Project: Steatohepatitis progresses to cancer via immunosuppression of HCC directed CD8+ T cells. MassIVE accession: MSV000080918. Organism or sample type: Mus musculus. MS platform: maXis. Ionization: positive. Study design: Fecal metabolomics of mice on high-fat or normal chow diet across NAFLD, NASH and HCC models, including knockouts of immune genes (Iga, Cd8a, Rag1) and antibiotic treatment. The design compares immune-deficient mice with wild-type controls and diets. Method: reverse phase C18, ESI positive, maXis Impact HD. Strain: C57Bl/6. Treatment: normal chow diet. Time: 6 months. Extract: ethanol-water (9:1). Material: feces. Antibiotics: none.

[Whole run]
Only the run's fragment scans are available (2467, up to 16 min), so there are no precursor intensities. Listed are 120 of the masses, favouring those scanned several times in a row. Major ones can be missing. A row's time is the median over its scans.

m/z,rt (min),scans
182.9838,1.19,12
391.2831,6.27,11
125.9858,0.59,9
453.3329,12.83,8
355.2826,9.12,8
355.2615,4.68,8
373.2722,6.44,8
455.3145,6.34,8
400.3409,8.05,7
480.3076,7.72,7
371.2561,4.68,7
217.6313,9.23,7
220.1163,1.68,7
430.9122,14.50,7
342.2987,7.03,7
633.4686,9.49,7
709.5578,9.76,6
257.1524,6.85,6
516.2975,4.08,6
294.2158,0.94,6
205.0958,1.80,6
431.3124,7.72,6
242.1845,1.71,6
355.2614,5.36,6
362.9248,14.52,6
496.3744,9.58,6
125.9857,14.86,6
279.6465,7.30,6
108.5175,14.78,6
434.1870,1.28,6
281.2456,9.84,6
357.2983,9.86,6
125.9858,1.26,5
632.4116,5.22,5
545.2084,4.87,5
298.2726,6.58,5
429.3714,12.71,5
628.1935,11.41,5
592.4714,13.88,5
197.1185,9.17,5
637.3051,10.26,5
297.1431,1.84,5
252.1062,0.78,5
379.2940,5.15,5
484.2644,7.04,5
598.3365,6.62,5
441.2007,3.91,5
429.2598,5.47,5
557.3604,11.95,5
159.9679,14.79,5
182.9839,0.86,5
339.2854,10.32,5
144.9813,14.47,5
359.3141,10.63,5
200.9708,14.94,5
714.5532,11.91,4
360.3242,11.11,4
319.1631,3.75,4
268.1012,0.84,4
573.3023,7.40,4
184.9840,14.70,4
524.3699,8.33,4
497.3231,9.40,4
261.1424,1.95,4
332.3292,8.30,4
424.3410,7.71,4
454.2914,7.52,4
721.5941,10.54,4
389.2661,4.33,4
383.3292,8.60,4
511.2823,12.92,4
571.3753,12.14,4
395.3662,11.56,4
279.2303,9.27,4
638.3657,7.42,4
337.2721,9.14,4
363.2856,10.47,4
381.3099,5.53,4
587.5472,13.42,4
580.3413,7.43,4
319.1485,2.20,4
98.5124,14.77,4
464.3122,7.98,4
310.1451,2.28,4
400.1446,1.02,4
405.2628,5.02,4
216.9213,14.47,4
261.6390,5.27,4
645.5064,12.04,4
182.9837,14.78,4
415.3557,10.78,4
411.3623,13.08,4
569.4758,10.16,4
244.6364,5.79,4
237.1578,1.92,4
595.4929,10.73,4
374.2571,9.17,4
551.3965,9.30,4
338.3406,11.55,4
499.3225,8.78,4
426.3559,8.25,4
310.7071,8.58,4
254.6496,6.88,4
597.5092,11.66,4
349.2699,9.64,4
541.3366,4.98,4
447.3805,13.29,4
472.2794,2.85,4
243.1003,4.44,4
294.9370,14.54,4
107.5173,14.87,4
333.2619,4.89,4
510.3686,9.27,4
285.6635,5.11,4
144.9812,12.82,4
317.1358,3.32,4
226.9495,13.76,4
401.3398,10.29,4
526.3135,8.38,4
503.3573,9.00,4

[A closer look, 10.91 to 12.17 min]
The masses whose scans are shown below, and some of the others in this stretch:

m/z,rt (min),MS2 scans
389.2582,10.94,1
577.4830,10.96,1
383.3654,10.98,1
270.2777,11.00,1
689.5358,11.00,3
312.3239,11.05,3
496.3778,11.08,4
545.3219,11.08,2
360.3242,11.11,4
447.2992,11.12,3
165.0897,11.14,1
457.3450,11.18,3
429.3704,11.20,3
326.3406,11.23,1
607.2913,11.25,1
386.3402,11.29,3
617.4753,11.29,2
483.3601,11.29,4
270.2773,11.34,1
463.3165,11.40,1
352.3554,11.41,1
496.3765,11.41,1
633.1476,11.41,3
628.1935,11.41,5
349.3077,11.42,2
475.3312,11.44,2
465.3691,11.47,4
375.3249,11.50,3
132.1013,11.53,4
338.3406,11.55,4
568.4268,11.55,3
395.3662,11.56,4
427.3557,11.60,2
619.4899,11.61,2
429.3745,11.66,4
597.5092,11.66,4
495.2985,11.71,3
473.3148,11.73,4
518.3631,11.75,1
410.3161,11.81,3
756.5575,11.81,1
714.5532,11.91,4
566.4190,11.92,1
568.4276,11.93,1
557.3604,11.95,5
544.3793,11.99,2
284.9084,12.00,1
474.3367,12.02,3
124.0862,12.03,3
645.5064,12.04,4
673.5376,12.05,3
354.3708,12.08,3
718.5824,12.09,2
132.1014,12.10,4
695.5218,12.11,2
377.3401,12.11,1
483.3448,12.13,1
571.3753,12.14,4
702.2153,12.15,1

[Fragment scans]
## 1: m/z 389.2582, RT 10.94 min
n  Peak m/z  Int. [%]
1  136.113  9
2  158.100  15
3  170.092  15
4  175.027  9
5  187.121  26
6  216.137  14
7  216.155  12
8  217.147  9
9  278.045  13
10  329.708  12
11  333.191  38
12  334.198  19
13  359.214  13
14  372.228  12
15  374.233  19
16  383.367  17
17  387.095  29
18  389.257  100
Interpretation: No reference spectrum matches. No formula scored well. Fragments with one fitting formula: 136.113 C9H14N+.

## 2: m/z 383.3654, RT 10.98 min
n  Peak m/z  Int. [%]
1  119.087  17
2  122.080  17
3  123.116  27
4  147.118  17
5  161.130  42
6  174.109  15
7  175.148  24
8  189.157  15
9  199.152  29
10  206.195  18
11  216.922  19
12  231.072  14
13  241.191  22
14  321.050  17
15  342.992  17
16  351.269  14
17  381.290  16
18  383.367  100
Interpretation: Tentative composition C28H47+. A better scan would help confirm this. Some main peaks are unassigned, so the spectrum may be mixed.

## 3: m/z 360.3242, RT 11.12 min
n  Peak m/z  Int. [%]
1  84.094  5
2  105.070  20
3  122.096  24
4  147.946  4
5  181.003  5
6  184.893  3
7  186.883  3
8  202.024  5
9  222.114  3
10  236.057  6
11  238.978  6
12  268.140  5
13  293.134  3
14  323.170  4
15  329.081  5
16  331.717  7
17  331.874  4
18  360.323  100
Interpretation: [M+H]+ of C24H41NO; a weak lead is C16 0 N-Acyl 2-phenylethylamine, CCCCCCCCCCCCCCCC(=O)NCCc1ccccc1 or something close to it.

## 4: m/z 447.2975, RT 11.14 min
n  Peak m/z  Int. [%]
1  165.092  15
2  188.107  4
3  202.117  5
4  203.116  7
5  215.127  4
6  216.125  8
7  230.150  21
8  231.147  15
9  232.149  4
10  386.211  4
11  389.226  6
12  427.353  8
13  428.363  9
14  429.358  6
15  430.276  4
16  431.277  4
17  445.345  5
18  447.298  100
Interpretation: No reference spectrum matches. No formula scored well.

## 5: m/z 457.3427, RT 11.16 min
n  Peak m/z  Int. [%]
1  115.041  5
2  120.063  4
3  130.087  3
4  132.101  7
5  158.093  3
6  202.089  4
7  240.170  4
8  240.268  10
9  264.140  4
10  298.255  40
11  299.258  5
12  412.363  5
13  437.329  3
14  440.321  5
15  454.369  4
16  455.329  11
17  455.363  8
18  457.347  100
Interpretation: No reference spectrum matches. No formula scored well. Fragments with one fitting formula: 120.063 C4H10NO3+.

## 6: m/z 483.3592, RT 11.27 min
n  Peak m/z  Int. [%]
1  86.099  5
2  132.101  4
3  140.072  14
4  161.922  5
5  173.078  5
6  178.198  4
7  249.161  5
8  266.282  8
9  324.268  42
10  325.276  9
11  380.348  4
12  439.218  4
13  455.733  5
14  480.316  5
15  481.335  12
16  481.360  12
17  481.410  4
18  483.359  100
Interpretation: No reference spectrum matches. No formula scored well. Fragments with one fitting formula: 140.072 C7H10NO2+.

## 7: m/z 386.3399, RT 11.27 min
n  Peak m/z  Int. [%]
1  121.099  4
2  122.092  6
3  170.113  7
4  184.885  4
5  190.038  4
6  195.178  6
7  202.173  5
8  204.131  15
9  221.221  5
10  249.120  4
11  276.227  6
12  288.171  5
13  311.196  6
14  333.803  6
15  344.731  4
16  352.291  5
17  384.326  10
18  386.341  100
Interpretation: The ion is C26H44NO+. A better scan would help confirm this.

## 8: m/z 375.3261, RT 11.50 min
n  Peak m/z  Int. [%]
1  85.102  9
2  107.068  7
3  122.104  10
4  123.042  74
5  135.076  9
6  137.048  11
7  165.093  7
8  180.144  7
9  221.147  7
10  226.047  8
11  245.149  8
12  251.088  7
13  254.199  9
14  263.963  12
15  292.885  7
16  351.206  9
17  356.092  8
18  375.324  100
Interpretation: Likely formula C25H42O2 ([M+H]+, ion C25H43O2+). A better scan would help confirm this.
Peak formulas, by exact mass:
- 85.102: C6H13+
- 123.042: C7H7O2+
- 375.324: C25H43O2+ precursor
Ranked candidates for C25H42O2 [M+H]+:
- 2-nonadecylcyclohexa-2,5-diene-1,4-dione, CCCCCCCCCCCCCCCCCCCC1=CC(=O)C=CC1=O: 21%
- 2-nonadec-1-enylbenzene-1,3-diol, CCCCCCCCCCCCCCCCCC=Cc1c(O)cccc1O: 14%
- 2-(4,8,12-trimethyltridecyl)-3,4-dihydro-2H-chromen-6-ol, CC(C)CCCC(C)CCCC(C)CCCC1CCc2cc(O)ccc2O1: 3%
- none of these: 62%

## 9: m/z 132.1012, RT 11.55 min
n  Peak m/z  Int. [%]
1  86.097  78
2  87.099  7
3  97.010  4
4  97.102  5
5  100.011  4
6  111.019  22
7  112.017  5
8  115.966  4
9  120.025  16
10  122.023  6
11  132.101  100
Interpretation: Likely formula C6H13NO2 ([M+H]+, ion C6H14NO2+). Class: Carboxylic acids and derivatives.
Peak formulas, by exact mass:
- 86.097: C5H12N+ (loss of CH2O2)
- 132.101: C6H14NO2+ precursor
Ranked candidates for C6H13NO2 [M+H]+:
- Leucine, CC(C)CC(N)C(=O)O: 35%
- Isoleucine, CCC(C)C(N)C(=O)O: 10%
- none of these: 55%

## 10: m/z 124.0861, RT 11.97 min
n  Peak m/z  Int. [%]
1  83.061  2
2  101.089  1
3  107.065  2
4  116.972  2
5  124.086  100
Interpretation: Tentative composition C6H10N3+.

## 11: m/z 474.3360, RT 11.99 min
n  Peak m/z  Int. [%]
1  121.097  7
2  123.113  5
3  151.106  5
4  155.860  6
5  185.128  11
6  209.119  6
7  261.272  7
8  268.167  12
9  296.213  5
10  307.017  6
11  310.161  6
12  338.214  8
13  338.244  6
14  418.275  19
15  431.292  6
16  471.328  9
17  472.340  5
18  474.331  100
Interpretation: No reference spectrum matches. No formula scored well. Losses from the precursor: C4H8 to 418.275.

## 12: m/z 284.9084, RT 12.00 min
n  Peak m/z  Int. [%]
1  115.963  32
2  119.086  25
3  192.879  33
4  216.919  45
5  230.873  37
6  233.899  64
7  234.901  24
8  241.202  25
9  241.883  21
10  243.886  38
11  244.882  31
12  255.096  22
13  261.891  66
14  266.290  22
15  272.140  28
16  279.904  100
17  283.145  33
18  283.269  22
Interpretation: Reads as inorganic or metal-containing ion. A better scan would help confirm this.

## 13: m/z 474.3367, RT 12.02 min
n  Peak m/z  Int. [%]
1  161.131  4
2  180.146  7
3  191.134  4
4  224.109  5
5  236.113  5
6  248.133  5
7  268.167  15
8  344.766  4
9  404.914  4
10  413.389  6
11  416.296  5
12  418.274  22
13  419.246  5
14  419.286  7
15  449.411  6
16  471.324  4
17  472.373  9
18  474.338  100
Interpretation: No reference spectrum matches. No formula scored well. Losses from the precursor: C4H8 to 418.274.

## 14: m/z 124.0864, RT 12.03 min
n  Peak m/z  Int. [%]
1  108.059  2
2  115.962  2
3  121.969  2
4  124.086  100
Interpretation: Tentative composition C6H10N3+.

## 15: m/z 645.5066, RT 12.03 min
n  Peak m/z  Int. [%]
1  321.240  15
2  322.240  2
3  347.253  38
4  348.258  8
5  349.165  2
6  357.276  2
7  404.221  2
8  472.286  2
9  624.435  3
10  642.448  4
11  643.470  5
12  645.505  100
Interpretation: Tentative composition C38H70NaO6+.
Peak formulas, by exact mass:
- 357.276: C22H38NaO2+
- 645.505: C38H70NaO6+ precursor
Ranked candidates for C38H70O6 [M+Na]+:
- CCCCCCCCC1OC1CCCCCCCC(=O)OCCOC(=O)CCCCCCCC1OC1CCCCCCCC: 16%
- CCCCCCC(O)CC=CCCCCCCCC(=O)OCCOC(=O)CCCCCCCC=CCC(O)CCCCCC: 14%
- none of these: 70%

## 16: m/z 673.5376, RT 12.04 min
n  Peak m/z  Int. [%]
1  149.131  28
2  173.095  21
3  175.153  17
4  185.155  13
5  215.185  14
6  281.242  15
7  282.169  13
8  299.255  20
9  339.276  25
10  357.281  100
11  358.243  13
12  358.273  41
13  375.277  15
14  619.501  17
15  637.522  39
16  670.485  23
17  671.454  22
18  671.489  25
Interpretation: The ion is C42H73O6+. A better scan would help confirm this.
Peak formulas, by exact mass:
- 149.131: C11H17+
- 173.095: C12H13O+
- 185.155: C11H21O2+
- 299.255: C18H35O3+
- 357.281: C24H37O2+
- 619.501: C42H67O3+ (loss of 3 H2O)
- 637.522: C42H69O4+ (loss of 2 H2O)

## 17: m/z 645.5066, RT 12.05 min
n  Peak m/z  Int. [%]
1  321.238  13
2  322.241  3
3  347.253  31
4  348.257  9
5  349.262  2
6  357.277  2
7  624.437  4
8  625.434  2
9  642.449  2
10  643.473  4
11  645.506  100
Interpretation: Tentative composition C38H70NaO6+.
Peak formulas, by exact mass:
- 357.277: C22H38NaO2+
- 645.506: C38H70NaO6+ precursor
Ranked candidates for C38H70O6 [M+Na]+:
- CCCCCCCCC1OC1CCCCCCCC(=O)OCCOC(=O)CCCCCCCC1OC1CCCCCCCC: 16%
- CCCCCCC(O)CC=CCCCCCCCC(=O)OCCOC(=O)CCCCCCCC=CCC(O)CCCCCC: 14%
- none of these: 70%

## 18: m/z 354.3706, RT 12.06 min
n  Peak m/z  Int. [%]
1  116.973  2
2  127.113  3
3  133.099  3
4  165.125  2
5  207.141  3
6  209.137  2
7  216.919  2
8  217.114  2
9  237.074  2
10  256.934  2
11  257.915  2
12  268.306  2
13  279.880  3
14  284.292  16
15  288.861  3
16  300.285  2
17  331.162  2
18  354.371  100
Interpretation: Tentative composition C23H48NO+. A better scan would help confirm this.

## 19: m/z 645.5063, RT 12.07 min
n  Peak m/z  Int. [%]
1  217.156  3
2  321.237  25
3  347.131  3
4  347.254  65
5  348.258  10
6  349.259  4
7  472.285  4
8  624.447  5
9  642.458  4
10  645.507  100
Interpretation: Tentative composition C38H70NaO6+.
Ranked candidates for C38H70O6 [M+Na]+:
- CCCCCCCCC1OC1CCCCCCCC(=O)OCCOC(=O)CCCCCCCC1OC1CCCCCCCC: 16%
- CCCCCCC(O)CC=CCCCCCCCC(=O)OCCOC(=O)CCCCCCCC=CCC(O)CCCCCC: 14%
- none of these: 70%

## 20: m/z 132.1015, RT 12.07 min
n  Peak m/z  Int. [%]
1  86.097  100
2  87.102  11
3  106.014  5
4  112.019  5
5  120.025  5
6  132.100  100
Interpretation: Likely formula C6H13NO2 ([M+H]+, ion C6H14NO2+). A better scan would help confirm this.
Peak formulas, by exact mass:
- 86.097: C5H12N+ (loss of CH2O2)
- 132.100: C6H14NO2+ precursor
Ranked candidates for C6H13NO2 [M+H]+:
- Leucine, CC(C)CC(N)C(=O)O: 47%
- Isoleucine, CCC(C)C(N)C(=O)O: 6%
- none of these: 47%

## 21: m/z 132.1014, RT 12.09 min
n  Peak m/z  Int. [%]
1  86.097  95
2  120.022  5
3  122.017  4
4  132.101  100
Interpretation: [M+H]+ of C6H13NO2; a weak lead is Leucine, CC(C)CC(N)C(=O)O or something close to it.
Peak formulas, by exact mass:
- 86.097: C5H12N+ (loss of CH2O2)
- 132.101: C6H14NO2+ precursor

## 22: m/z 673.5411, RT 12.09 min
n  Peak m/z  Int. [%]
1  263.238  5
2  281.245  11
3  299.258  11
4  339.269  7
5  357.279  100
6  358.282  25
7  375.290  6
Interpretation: Likely CCCCCCCCC=CCCCCCCCC(=O)OC1CCC2(C)C(C1)CC(O)C1C2CC(O)C2(C)C(C(C)CCC(=O)O)CCC12 or a close isomer (C42H72O6, [M+H]+). Class: Steroids and steroid derivatives.
Peak formulas, by exact mass:
- 263.238: C18H31O+
- 281.245: C18H33O2+
- 299.258: C18H35O3+
- 339.269: C24H35O+
- 357.279: C24H37O2+
- 375.290: C24H39O3+

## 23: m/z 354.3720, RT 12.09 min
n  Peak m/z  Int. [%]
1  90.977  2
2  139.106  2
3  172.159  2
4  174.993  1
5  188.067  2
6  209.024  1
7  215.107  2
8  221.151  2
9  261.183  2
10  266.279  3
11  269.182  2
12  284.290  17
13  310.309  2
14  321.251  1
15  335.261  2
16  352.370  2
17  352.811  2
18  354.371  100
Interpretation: Likely formula C23H47NO ([M+H]+, ion C23H48NO+). A better scan would help confirm this.
Peak formulas, by exact mass:
- 284.290: C18H38NO+ (loss of C5H10)
- 310.309: C20H40NO+ (loss of C3H8)
- 354.371: C23H48NO+ precursor

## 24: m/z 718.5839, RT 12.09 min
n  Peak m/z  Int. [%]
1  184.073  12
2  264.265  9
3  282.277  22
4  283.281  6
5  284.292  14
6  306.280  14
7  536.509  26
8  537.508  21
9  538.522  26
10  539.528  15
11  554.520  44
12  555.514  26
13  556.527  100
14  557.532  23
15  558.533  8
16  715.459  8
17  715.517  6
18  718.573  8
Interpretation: Likely formula C40H79NO9 ([M+H]+, ion C40H80NO9+).
Peak formulas, by exact mass:
- 264.265: C18H34N+
- 282.277: C18H36NO+
- 284.292: C18H38NO+
- 306.280: C20H36NO+
- 538.522: C34H68NO3+
- 555.514: C38H67O2+
- 556.527: C34H70NO4+
- 718.573: C40H80NO9+ precursor

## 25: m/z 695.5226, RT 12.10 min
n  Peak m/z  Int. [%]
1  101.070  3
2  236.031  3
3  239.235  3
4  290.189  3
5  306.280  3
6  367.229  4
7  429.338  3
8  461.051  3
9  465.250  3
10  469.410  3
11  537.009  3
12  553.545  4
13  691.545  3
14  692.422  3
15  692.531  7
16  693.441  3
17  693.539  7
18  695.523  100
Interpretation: Comes out with scan 22, and together they fit one molecule, C42H72O6, as [M+H]+ there and [M+Na]+ here. Going by this scan only: Tentative composition C44H71O6+. A better scan would help confirm this.

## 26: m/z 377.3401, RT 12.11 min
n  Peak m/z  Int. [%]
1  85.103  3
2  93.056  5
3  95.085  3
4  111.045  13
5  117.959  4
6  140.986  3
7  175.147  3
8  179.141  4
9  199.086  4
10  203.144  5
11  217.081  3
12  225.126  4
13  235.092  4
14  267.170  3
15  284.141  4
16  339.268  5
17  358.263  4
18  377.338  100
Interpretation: Tentative composition C25H45O2+. A better scan would help confirm this.

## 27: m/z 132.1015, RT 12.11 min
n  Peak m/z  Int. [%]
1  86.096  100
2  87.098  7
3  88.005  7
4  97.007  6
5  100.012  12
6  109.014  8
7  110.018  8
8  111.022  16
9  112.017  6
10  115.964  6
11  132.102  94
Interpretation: Likely formula C6H13NO2 ([M+H]+, ion C6H14NO2+). A better scan would help confirm this.
Peak formulas, by exact mass:
- 86.096: C5H12N+ (loss of CH2O2)
- 132.102: C6H14NO2+ precursor
Ranked candidates for C6H13NO2 [M+H]+:
- Leucine, CC(C)CC(N)C(=O)O: 47%
- Isoleucine, CCC(C)C(N)C(=O)O: 6%
- none of these: 47%

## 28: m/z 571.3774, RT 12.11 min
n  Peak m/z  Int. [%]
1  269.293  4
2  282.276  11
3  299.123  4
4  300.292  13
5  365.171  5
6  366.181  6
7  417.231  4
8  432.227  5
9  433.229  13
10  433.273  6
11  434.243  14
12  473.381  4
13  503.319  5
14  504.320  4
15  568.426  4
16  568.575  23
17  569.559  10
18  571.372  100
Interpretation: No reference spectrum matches. No formula scored well. Losses from the precursor: C5H8 to 503.319.

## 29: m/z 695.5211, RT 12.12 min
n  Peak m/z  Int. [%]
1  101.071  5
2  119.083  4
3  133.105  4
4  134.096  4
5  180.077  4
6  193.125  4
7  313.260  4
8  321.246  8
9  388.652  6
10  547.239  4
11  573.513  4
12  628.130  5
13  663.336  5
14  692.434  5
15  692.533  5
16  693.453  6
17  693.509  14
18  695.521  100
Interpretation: Appears at about the same time as scan 22, and the two masses fit one molecule, C42H72O6, as [M+H]+ there and [M+Na]+ here. Without that clue: Tentative composition C44H71O6+. A better scan would help confirm this.

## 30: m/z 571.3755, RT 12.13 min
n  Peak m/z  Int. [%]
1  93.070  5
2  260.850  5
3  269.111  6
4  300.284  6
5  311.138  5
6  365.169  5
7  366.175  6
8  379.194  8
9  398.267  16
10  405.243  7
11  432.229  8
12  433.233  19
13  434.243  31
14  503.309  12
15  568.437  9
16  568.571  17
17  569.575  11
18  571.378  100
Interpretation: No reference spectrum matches. No formula scored well. Losses from the precursor: C5H8 to 503.309. Fragments with one fitting formula: 93.070 C7H9+.

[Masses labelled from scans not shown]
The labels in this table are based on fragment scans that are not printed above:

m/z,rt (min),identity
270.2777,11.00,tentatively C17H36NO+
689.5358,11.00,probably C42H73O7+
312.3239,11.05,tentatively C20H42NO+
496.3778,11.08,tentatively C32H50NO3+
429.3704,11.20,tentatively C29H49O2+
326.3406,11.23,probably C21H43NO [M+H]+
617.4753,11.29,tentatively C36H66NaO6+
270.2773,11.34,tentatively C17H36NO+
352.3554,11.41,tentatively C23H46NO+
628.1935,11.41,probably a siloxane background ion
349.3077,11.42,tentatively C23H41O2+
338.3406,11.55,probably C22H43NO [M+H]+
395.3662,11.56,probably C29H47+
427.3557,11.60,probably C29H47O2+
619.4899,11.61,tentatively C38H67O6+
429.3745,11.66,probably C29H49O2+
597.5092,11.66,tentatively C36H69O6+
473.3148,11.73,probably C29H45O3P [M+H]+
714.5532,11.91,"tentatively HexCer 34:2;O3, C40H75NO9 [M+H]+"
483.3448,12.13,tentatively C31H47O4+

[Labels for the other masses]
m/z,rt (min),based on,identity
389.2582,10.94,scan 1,unlabelled
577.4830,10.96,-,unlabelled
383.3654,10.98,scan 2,tentatively C28H47+ (the spectrum may be mixed)
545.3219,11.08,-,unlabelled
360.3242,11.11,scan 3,"tentatively C16 0 N-Acyl 2-phenylethylamine or an isomer, C24H41NO [M+H]+"
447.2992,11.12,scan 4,unlabelled
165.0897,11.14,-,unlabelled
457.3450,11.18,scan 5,unlabelled
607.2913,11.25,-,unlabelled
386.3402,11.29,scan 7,probably C26H44NO+
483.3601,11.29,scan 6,unlabelled
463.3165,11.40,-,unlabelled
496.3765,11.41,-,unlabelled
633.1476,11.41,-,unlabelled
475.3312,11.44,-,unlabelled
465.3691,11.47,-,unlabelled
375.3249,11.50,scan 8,probably C25H42O2 [M+H]+
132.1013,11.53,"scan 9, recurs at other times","probably C6H13NO2 [M+H]+ (perhaps background, or a peak's tail)"
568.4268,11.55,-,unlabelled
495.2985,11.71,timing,probably [M+Na]+ of the molecule that gives 473.3148 (C29H45O3P)
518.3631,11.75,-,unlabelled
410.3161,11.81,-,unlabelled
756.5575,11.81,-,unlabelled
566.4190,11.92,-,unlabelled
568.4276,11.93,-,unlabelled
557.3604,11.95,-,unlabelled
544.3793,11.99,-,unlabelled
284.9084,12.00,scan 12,probably an inorganic or metal-containing ion
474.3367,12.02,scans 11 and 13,unlabelled
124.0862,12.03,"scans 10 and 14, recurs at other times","tentatively C6H10N3+ (perhaps background, or a peak's tail)"
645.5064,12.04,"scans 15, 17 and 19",tentatively C38H70NaO6+
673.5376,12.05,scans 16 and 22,"likely CCCCCCCCC=CCCCCCCCC(=O)OC1CCC2(C)C(C1)CC(O)C1C2CC(O)C2(C)C(C(C)CCC(=O)O)CCC12 or an isomer, C42H72O6 [M+H]+"
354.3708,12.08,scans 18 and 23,probably C23H47NO [M+H]+
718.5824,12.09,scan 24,probably C40H79NO9 [M+H]+
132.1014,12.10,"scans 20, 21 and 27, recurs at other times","tentatively Leucine or an isomer, C6H13NO2 [M+H]+ (perhaps background, or a peak's tail)"
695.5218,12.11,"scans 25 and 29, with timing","tentatively C44H71O6+, though it may just be [M+Na]+ of the molecule that gives 673.5376 (C42H72O6)"
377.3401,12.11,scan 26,tentatively C25H45O2+
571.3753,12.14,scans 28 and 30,unlabelled
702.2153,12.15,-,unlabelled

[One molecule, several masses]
- At 11.73 min, 2 masses probably come from one molecule, C29H45O3P: 473.3148 [M+H]+ and 495.2985 [M+Na]+.